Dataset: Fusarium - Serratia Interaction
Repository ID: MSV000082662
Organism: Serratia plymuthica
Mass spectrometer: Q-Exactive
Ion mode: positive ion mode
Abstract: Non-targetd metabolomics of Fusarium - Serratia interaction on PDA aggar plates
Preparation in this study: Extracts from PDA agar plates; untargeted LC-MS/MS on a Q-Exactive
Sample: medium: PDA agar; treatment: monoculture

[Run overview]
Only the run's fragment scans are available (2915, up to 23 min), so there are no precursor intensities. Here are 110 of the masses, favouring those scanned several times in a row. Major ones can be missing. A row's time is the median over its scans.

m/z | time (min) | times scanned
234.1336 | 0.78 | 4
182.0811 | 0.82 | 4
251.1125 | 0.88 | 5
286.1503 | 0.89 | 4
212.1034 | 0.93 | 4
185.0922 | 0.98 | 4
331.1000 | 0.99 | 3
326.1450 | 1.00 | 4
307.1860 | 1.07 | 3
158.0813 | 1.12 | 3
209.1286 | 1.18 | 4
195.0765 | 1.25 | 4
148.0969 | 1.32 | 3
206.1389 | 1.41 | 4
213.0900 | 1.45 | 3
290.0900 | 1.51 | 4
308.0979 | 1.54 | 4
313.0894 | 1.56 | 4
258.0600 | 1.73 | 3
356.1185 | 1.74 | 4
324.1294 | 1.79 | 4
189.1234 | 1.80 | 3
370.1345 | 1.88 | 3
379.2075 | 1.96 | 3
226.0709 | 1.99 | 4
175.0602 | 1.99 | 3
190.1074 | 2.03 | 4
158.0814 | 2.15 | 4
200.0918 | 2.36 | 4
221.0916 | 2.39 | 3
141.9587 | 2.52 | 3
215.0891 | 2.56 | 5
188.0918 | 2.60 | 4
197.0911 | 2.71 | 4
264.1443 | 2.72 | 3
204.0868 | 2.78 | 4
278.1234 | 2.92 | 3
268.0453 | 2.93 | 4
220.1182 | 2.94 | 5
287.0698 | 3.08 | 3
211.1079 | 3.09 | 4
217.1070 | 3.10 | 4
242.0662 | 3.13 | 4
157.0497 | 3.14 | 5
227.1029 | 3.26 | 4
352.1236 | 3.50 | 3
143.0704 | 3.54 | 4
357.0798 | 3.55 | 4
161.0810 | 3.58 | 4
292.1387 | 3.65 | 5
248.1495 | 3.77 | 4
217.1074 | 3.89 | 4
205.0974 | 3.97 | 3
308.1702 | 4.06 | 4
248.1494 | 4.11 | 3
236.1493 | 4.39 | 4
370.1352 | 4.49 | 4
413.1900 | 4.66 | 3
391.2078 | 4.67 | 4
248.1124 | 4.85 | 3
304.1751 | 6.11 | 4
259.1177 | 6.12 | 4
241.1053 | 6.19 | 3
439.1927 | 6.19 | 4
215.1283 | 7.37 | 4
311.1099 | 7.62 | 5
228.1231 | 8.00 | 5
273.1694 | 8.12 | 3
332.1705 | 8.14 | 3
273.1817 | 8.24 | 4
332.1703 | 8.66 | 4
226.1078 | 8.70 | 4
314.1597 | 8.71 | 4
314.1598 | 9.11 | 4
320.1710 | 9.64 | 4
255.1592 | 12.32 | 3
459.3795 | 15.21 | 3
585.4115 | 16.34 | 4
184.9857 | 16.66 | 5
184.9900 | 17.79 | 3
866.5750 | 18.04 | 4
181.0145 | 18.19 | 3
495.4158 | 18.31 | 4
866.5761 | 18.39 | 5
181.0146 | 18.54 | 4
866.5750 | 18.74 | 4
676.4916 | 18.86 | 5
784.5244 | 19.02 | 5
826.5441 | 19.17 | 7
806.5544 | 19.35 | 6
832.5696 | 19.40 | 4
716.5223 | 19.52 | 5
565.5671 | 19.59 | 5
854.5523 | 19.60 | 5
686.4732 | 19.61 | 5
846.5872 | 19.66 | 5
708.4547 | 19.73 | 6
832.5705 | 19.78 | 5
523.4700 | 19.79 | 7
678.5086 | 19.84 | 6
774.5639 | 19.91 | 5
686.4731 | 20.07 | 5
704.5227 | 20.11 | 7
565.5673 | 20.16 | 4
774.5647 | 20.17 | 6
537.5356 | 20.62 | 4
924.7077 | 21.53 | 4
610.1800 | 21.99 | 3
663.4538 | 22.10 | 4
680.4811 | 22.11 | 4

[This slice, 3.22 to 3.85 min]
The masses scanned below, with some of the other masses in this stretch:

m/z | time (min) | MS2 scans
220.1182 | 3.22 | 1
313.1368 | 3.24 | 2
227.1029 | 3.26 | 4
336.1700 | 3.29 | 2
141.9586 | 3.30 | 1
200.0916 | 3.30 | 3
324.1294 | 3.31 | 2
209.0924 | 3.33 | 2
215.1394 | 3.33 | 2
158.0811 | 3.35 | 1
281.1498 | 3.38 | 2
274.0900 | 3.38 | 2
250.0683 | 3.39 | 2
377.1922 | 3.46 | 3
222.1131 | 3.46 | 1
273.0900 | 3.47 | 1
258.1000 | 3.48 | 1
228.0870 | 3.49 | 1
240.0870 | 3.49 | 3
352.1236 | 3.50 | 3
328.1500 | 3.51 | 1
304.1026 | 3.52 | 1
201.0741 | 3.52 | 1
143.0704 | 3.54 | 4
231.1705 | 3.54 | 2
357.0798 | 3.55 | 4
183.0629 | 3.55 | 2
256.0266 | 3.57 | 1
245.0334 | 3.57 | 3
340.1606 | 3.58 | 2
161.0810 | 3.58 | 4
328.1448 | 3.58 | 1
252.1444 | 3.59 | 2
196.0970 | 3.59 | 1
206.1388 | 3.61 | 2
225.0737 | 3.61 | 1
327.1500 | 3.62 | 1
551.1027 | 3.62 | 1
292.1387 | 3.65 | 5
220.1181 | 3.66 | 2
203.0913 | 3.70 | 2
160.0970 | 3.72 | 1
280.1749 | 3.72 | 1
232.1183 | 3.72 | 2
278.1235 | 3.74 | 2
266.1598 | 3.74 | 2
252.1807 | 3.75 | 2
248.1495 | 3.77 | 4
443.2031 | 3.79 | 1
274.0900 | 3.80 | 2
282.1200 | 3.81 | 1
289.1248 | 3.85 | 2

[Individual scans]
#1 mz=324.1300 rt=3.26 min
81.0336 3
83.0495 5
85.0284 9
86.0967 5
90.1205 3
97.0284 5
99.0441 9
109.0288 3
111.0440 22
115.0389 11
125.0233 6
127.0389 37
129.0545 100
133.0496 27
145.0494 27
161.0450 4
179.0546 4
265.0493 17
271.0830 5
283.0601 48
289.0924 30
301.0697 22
C12H22NO9+; most likely C12H18O9 as [M+NH4]+. No structure assigned. Estimated probability 0.95.
Peak assignments:
  83.0495: C5H7O+
  85.0284: C4H5O2+
  97.0284: C5H5O2+
  99.0441: C5H7O2+
  111.0440: C6H7O2+
  115.0389: C5H7O3+
  125.0233: C6H5O3+
  127.0389: C6H7O3+ (loss of C6H15NO6)
  129.0545: C6H9O3+ (loss of C6H13NO6)
  133.0496: C5H9O4+ (loss of C7H13NO5)
  145.0494: C6H9O4+ (loss of C6H13NO5)
  179.0546: C6H11O6+ (loss of C6H11NO3)
  289.0924: C12H17O8+ (loss of H2O + NH3)

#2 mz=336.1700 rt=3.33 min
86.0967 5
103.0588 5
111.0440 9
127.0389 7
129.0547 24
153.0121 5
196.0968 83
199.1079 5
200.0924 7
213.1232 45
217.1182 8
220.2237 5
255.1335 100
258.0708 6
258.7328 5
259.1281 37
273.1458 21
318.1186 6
Fragments with one fitting formula: 129.0547 C6H9O3+. No formula scored well. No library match.

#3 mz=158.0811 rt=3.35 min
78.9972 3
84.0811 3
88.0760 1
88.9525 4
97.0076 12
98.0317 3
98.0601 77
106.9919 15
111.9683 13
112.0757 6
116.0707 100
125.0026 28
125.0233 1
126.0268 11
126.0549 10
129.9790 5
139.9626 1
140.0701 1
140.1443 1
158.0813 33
C7H12NO3+; most likely C7H11NO3 as [M+H]+. No structure assigned. A better scan would help confirm this. Estimated probability 0.90.
Structure candidates for C7H11NO3 [M+H]+, most likely first:
  N-acetylproline, CC(=O)N1CCCC1C(=O)O: 0.32
  none of these: 0.68
Peak assignments:
  98.0601: C5H8NO+ (loss of C2H4O2)
  112.0757: C6H10NO+ (loss of CH2O2)
  116.0707: C5H10NO2+ (loss of C2H2O)
  126.0549: C6H8NO2+ (loss of CH4O)
  158.0813: precursor

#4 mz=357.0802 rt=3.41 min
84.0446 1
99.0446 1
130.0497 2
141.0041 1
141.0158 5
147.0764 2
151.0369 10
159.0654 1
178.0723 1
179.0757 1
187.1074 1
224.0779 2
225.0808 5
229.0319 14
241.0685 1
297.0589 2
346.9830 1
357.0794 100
C13H18NaO10+; most likely C13H18O10 as [M+Na]+. No structure assigned. Estimated probability 0.86. Class: Carboxylic acids and derivatives.
Peak assignments:
  99.0446: C5H7O2+
  141.0158: C4H6NaO4+
  151.0369: C6H8NaO3+
  159.0654: C7H11O4+ (loss of C6H7NaO6)
  229.0319: C7H10NaO7+ (loss of C6H8O3)
  241.0685: C9H14NaO6+ (loss of C4H4O4)
  297.0589: C11H14NaO8+ (loss of C2H4O2)
  357.0794: precursor

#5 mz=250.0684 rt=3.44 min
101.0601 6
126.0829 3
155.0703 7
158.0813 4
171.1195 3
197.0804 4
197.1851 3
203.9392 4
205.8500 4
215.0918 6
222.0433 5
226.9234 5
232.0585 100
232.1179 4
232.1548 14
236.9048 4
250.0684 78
C10H13NNaO5+; most likely C10H13NO5 as [M+Na]+. No structure assigned. This ion alone may not settle the call. Estimated probability 0.75.
Peak assignments:
  101.0601: C5H9O2+ (loss of C5H4NNaO3)
  155.0703: C8H11O3+ (loss of C2H2NNaO2)
  158.0813: C7H12NO3+ (loss of C3HNaO2)
  197.0804: C10H13O4+ (loss of NNaO)
  232.0585: C10H11NNaO4+ (loss of H2O)
  250.0684: precursor

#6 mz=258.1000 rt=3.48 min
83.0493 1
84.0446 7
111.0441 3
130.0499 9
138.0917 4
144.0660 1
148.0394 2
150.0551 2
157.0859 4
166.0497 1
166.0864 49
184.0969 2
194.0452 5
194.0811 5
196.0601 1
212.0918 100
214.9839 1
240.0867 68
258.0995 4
Fragments with one fitting formula: 84.0446 C4H6NO+. No formula scored well. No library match.

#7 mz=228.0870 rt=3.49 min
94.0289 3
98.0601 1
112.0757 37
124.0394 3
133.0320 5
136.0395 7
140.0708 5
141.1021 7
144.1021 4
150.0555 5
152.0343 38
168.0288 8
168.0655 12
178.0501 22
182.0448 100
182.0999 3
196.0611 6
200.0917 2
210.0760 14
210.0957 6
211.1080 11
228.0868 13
Ion formula C10H14NO5+; adduct and structure open. Estimated probability 0.94.
Peak assignments:
  112.0757: C6H10NO+ (loss of C4H4O4)
  136.0395: C7H6NO2+ (loss of C3H8O3)
  140.0708: C7H10NO2+ (loss of C3H4O3)
  144.1021: C7H14NO2+ (loss of C3O3)
  150.0555: C8H8NO2+ (loss of C2H6O3)
  152.0343: C7H6NO3+ (loss of C3H8O2)
  168.0288: C7H6NO4+ (loss of C3H8O)
  168.0655: C8H10NO3+ (loss of C2H4O2)
  178.0501: C9H8NO3+
  182.0448: C8H8NO4+ (loss of C2H6O)
  196.0611: C9H10NO4+ (loss of CH4O)
  210.0760: C10H12NO4+ (loss of H2O)
  228.0868: precursor

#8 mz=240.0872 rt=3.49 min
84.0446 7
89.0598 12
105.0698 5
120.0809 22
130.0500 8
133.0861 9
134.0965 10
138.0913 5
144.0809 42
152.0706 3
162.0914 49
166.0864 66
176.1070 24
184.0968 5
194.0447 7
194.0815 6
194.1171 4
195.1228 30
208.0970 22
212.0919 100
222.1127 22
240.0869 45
Ion formula C11H14NO5+; adduct and structure open. Estimated probability 0.99.
Peak assignments:
  84.0446: C4H6NO+ (loss of C7H8O4)
  89.0598: C4H9O2+ (loss of C7H5NO3)
  105.0698: C8H9+ (loss of C3H5NO5)
  120.0809: C8H10N+ (loss of C3H4O5)
  130.0500: C5H8NO3+ (loss of C6H6O2)
  134.0965: C9H12N+ (loss of C2H2O5)
  138.0913: C8H12NO+ (loss of C3H2O4)
  144.0809: C10H10N+ (loss of CH4O5)
  162.0914: C10H12NO+ (loss of CH2O4)
  166.0864: C9H12NO2+ (loss of C2H2O3)
  184.0968: C9H14NO3+ (loss of C2O2)
  194.0447: C9H8NO4+ (loss of C2H6O)
  194.0815: C10H12NO3+ (loss of CH2O2)
  212.0919: C10H14NO4+ (loss of CO)
  240.0869: precursor

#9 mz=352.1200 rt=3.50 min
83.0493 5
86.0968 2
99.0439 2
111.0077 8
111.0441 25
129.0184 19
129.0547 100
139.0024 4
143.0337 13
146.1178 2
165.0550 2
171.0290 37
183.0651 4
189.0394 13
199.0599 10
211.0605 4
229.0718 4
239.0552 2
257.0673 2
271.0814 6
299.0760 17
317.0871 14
Comes out with scan 4, and the two masses fit one molecule, C13H18O10, as [M+Na]+ there and [M+NH4]+ here. Without that clue: Fragments with one fitting formula: 111.0077 C5H3O3+. Tentative formulas, best first: C11H23NNaO10+ 0.08. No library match.

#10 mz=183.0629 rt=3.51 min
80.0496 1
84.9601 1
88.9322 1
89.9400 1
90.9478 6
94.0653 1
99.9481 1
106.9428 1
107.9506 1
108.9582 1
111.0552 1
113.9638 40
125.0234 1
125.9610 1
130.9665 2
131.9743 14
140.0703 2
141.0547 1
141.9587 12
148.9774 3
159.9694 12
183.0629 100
Tentative composition C7H12NaO4+.

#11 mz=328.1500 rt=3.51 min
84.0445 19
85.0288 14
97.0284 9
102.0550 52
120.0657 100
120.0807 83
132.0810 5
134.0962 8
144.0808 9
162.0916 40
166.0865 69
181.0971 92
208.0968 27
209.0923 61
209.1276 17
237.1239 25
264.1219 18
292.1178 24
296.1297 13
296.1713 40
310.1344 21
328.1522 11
C14H22N3O6+; most likely C14H21N3O6 as [M+H]+. No structure assigned. Estimated probability 0.83.
Peak assignments:
  84.0445: C4H6NO+
  85.0288: C4H5O2+
  97.0284: C5H5O2+
  102.0550: C4H8NO2+
  120.0657: C4H10NO3+
  120.0807: C8H10N+
  132.0810: C9H10N+ (loss of C5H12N2O6)
  134.0962: C9H12N+ (loss of C5H10N2O6)
  144.0808: C10H10N+ (loss of C4H12N2O6)
  162.0916: C10H12NO+ (loss of C4H10N2O5)
  166.0865: C9H12NO2+ (loss of C5H10N2O4)
  181.0971: C9H13N2O2+ (loss of C5H9NO4)
  208.0968: C11H14NO3+ (loss of C3H8N2O3)
  209.0923: C10H13N2O3+ (loss of C4H9NO3)
  209.1276: C11H17N2O2+ (loss of C3H5NO4)
  237.1239: C12H17N2O3+ (loss of C2H5NO3)
  328.1522: precursor

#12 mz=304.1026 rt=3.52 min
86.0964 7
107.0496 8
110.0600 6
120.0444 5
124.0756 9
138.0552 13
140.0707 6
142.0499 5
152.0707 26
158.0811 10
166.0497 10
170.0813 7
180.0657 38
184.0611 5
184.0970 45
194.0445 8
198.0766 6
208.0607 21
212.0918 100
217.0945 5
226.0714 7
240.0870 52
Level 4: C12H18NO8+.
Peak assignments:
  86.0964: C5H12N+
  107.0496: C7H7O+ (loss of C5H11NO7)
  110.0600: C6H8NO+ (loss of C6H10O7)
  120.0444: C7H6NO+ (loss of C5H12O7)
  124.0756: C7H10NO+ (loss of C5H8O7)
  138.0552: C7H8NO2+ (loss of C5H10O6)
  140.0707: C7H10NO2+ (loss of C5H8O6)
  142.0499: C6H8NO3+ (loss of C6H10O5)
  152.0707: C8H10NO2+ (loss of C4H8O6)
  158.0811: C7H12NO3+ (loss of C5H6O5)
  166.0497: C8H8NO3+ (loss of C4H10O5)
  170.0813: C8H12NO3+ (loss of C4H6O5)
  180.0657: C9H10NO3+ (loss of C3H8O5)
  184.0611: C8H10NO4+ (loss of C4H8O4)
  184.0970: C9H14NO3+ (loss of C3H4O5)
  194.0445: C9H8NO4+
  198.0766: C9H12NO4+ (loss of C3H6O4)
  208.0607: C10H10NO4+
  212.0918: C10H14NO4+ (loss of C2H4O4)
  226.0714: C10H12NO5+ (loss of C2H6O3)
  240.0870: C11H14NO5+ (loss of CH2O2 + H2O)

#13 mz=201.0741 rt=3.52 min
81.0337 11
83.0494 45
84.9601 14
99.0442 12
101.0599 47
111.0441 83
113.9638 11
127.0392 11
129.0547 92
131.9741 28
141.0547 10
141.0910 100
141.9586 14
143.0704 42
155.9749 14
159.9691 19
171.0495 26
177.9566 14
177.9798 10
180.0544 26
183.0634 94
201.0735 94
C7H14NaO5+; most likely C7H14O5 as [M+Na]+. No structure assigned. Estimated probability 0.94.
Peak assignments:
  81.0337: C5H5O+
  83.0494: C5H7O+
  99.0442: C5H7O2+
  101.0599: C5H9O2+ (loss of C2H5NaO3)
  111.0441: C6H7O2+
  127.0392: C6H7O3+
  129.0547: C6H9O3+
  141.0547: C7H9O3+
  143.0704: C7H11O3+
  183.0634: C7H12NaO4+ (loss of H2O)
  201.0735: precursor

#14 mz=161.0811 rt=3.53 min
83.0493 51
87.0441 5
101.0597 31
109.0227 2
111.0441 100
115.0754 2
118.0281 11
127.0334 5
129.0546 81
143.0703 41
Appears at about the same time as scan 13, and the two masses fit one molecule, C7H14O5, as [M+Na]+ there and [M+H-H2O]+ here. That would make the ion C7H13O4+.
Structure candidates for C7H12O4 [M+H]+, most likely first:
  Methyl hexanedioate, COC(=O)CCCCC(=O)O: 0.20
  pimelic acid, O=C(O)CCCCCC(=O)O: 0.05
  none of these: 0.75
Peak assignments:
  83.0493: C5H7O+ (loss of C2H6O3)
  87.0441: C4H7O2+ (loss of C3H6O2)
  101.0597: C5H9O2+ (loss of C2H4O2)
  111.0441: C6H7O2+
  129.0546: C6H9O3+ (loss of CH4O)
  143.0703: C7H11O3+ (loss of H2O)

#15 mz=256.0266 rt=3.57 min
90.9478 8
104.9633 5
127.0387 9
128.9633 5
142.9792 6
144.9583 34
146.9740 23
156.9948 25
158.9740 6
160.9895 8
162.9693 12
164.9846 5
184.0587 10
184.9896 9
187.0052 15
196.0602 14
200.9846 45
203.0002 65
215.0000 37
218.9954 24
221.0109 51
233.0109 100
Likely iron adduct ion: FeC9H14NO4+. Estimated probability 0.87.

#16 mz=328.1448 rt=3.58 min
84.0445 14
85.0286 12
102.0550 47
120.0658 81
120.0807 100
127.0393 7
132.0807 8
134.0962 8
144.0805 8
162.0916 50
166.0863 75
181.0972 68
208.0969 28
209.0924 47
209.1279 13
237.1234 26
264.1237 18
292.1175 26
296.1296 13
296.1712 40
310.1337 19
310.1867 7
Precursor loses H2O to 310.1337. Fragments with one fitting formula: 144.0805 C10H10N+, 134.0962 C9H12N+, 132.0807 C9H10N+, 127.0393 C6H7O3+, 120.0807 C8H10N+, 120.0658 C4H10NO3+, 102.0550 C4H8NO2+, 85.0286 C4H5O2+, 84.0445 C4H6NO+. Often a marker: 120.0807 (phenylalanine immonium); isomers are possible. No formula scored well. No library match.

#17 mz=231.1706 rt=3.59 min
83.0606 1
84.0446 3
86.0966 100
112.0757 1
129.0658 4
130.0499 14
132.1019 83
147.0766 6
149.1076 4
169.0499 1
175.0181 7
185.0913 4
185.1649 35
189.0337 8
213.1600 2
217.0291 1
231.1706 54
C11H23N2O3+; most likely C11H22N2O3 as [M+H]+. No structure assigned. Estimated probability 0.97. Class: Carboxylic acids and derivatives.
Structure candidates for C11H22N2O3 [M+H]+, most likely first:
  Valylleucine, CC(C)CC(NC(=O)C(N)C(C)C)C(=O)O: 0.25
  ValylIsoleucine, CCC(C)C(NC(=O)C(N)C(C)C)C(=O)O: 0.17
  none of these: 0.58
Peak assignments:
  86.0966: C5H12N+ (loss of C6H11NO3)
  130.0499: C5H8NO3+ (loss of C6H15N)
  132.1019: C6H14NO2+ (loss of C5H9NO)
  147.0766: C5H11N2O3+ (loss of C6H12)
  149.1076: C9H13N2+
  185.1649: C10H21N2O+ (loss of CH2O2)
  231.1706: precursor

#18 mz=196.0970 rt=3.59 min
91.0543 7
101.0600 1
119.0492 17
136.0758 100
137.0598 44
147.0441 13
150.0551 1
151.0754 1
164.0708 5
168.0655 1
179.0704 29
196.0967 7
Level 2: Tyrosine methyl ester | C10H13NO3 | [M+H]+ | COC(=O)C(N)Cc1ccc(O)cc1. Compound class: Organic acids and derivatives > Carboxylic acids and derivatives.
Peak assignments:
  91.0543: C7H7+ benzyl/tropylium
  119.0492: C8H7O+ (loss of C2H7NO2)
  136.0758: C8H10NO+ tyrosine immonium
  137.0598: C8H9O2+ (loss of C2H5NO)
  147.0441: C9H7O2+
  151.0754: C9H11O2+ (loss of CH3NO)
  179.0704: C10H11O3+ (loss of NH3)
  196.0967: precursor

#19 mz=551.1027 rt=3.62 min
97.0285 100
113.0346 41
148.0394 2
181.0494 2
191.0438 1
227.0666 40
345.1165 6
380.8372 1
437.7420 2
C18H24N4O14P+; most likely C18H23N4O14P as [M+H]+. No structure assigned. Estimated probability 0.85. Class: Pyrimidine nucleotides.
Structure candidates for C18H23N4O14P [M+H]+, most likely first:
  Uridylyl-(3',5')-uridine, O=c1ccn(C2OC(COP(=O)(O)OC3C(CO)OC(n4ccc(=O)[nH]c4=O)C3O)C(O)C2O)c(=O)[nH]1: 0.46
  O=c1ccn(C2OC(COP(=O)(O)OC3C(O)C(CO)OC3n3ccc(=O)[nH]c3=O)C(O)C2O)c(=O)[nH]1: 0.13
  O=c1ccn(C2OC(COP(=O)(O)OCC3OC(n4ccc(=O)[nH]c4=O)C(O)C3O)C(O)C2O)c(=O)[nH]1: 0.09
  O=c1ccn(C2OC(COP(=O)(O)C3(O)C(CO)OC(n4ccc(=O)[nH]c4=O)C3O)C(O)C2O)c(=O)[nH]1: 0.04
  none of these: 0.28
Peak assignments:
  97.0285: C5H5O2+
  113.0346: C4H5N2O2+
  227.0666: C9H11N2O5+

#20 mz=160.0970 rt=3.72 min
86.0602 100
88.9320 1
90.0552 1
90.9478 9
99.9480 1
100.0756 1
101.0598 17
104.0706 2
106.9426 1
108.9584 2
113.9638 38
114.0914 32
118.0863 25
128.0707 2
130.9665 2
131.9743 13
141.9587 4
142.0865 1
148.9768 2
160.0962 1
[M+H]+ of C7H13NO3; best candidate, uncertain: C2:0 N-Acyl 5-aminovaleric acid, CC(=O)NCCCCC(=O)O. Estimated probability 0.57. Class: Carboxylic acids and derivatives.
Structure candidates for C7H13NO3 [M+H]+, most likely first:
  C2:0 N-Acyl 5-aminovaleric acid, CC(=O)NCCCCC(=O)O: 0.57
  methyl 4-acetamidobutanoate, COC(=O)CCCNC(C)=O (in silico): 0.03
  none of these: 0.40
Peak assignments:
  86.0602: C4H8NO+ (loss of C3H6O2)
  101.0598: C5H9O2+ (loss of C2H5NO)
  114.0914: C6H12NO+ (loss of CH2O2)
  118.0863: C5H12NO2+ (loss of C2H2O)
  160.0962: precursor

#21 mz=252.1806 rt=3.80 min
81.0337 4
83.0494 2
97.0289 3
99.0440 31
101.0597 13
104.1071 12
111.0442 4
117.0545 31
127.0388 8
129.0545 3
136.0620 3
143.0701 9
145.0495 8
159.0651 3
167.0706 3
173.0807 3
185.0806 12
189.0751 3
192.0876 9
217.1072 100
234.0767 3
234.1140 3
Fragments with one fitting formula: 104.1071 C5H14NO+. No formula scored well. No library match.

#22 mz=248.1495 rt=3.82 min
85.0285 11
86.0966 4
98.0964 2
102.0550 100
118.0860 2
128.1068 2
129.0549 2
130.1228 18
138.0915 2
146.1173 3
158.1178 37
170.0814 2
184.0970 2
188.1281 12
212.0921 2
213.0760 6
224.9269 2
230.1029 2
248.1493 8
Ion formula C11H22NO5+; adduct and structure open. Estimated probability 0.99. Class: Carboxylic acids and derivatives.
Peak assignments:
  85.0285: C4H5O2+ (loss of C7H17NO3)
  102.0550: C4H8NO2+ (loss of C7H14O3)
  130.1228: C7H16NO+ (loss of C4H6O4)
  158.1178: C8H16NO2+ (loss of C3H6O3)
  188.1281: C9H18NO3+ (loss of C2H4O2)
  248.1493: precursor

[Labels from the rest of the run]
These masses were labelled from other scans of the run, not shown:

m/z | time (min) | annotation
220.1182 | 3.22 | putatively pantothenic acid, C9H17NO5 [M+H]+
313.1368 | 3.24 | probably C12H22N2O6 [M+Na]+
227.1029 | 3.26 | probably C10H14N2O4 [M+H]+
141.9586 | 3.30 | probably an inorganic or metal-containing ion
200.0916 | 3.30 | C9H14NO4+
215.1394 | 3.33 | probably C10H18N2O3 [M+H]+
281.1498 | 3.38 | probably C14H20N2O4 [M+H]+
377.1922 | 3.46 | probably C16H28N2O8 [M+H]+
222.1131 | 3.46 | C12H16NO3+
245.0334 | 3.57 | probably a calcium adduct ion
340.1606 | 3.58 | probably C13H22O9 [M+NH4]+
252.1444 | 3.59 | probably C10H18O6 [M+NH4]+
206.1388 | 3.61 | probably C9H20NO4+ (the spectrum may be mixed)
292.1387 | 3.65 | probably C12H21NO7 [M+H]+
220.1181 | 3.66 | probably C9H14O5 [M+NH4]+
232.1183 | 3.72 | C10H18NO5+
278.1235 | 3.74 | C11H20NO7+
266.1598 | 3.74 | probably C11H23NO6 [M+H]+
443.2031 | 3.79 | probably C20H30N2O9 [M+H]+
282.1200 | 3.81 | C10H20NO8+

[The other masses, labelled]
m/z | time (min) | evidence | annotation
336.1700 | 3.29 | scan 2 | no label
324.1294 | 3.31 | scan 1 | probably C12H18O9 [M+NH4]+
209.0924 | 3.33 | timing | probably [M+H-H2O]+ of the molecule that gives 227.1029 (C10H14N2O4)
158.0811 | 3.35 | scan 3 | probably C7H11NO3 [M+H]+
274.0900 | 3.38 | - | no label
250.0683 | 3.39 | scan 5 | probably C10H13NO5 [M+Na]+
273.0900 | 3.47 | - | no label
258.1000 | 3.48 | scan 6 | no label
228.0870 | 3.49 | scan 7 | C10H14NO5+
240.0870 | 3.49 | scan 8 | C11H14NO5+
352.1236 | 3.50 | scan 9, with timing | probably [M+NH4]+ of the molecule that gives 357.0798 (C13H18O10)
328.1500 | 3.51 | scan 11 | probably C14H21N3O6 [M+H]+
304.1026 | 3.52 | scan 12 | C12H18NO8+
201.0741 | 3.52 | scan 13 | probably C7H14O5 [M+Na]+
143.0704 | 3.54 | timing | probably [M+H-H2O]+ of the molecule that gives 161.0810 (C7H12O4)
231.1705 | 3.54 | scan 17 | probably C11H22N2O3 [M+H]+
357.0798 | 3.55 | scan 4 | probably C13H18O10 [M+Na]+
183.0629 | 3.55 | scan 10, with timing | probably [M+Na]+ of the molecule that gives 161.0810 (C7H12O4)
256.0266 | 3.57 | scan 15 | probably an iron adduct ion
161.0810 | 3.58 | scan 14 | probably C7H12O4 [M+H]+
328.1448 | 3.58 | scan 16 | no label
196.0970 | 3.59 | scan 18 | putatively Tyrosine methyl ester, C10H13NO3 [M+H]+
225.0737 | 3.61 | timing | probably [M+Na]+ of the molecule that gives 220.1181 (C9H14O5)
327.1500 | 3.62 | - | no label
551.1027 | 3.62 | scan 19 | probably C18H23N4O14P [M+H]+
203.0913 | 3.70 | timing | probably [M+H]+ of the molecule that gives 220.1181 (C9H14O5)
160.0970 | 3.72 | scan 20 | tentatively C2:0 N-Acyl 5-aminovaleric acid, C7H13NO3 [M+H]+
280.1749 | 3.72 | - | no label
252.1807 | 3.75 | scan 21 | no label
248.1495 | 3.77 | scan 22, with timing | probably [M+H-H2O]+ of the molecule that gives 266.1598 (C11H23NO6)
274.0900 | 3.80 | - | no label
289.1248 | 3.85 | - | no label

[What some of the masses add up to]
- At 3.26 min, 2 masses probably come from one molecule, C10H14N2O4: 227.1029 [M+H]+ and 209.0924 [M+H-H2O]+.
- At 3.55 min, 2 masses probably come from one molecule, C13H18O10: 357.0798 [M+Na]+ and 352.1236 [M+NH4]+.
- At 3.58 min, 3 masses probably come from one molecule, C7H12O4: 161.0810 [M+H]+, 183.0629 [M+Na]+ and 143.0704 [M+H-H2O]+.
- At 3.66 min, 3 masses probably come from one molecule, C9H14O5: 220.1181 [M+NH4]+, 203.0913 [M+H]+ and 225.0737 [M+Na]+.
- At 3.74 min, 2 masses probably come from one molecule, C11H23NO6: 266.1598 [M+H]+ and 248.1495 [M+H-H2O]+.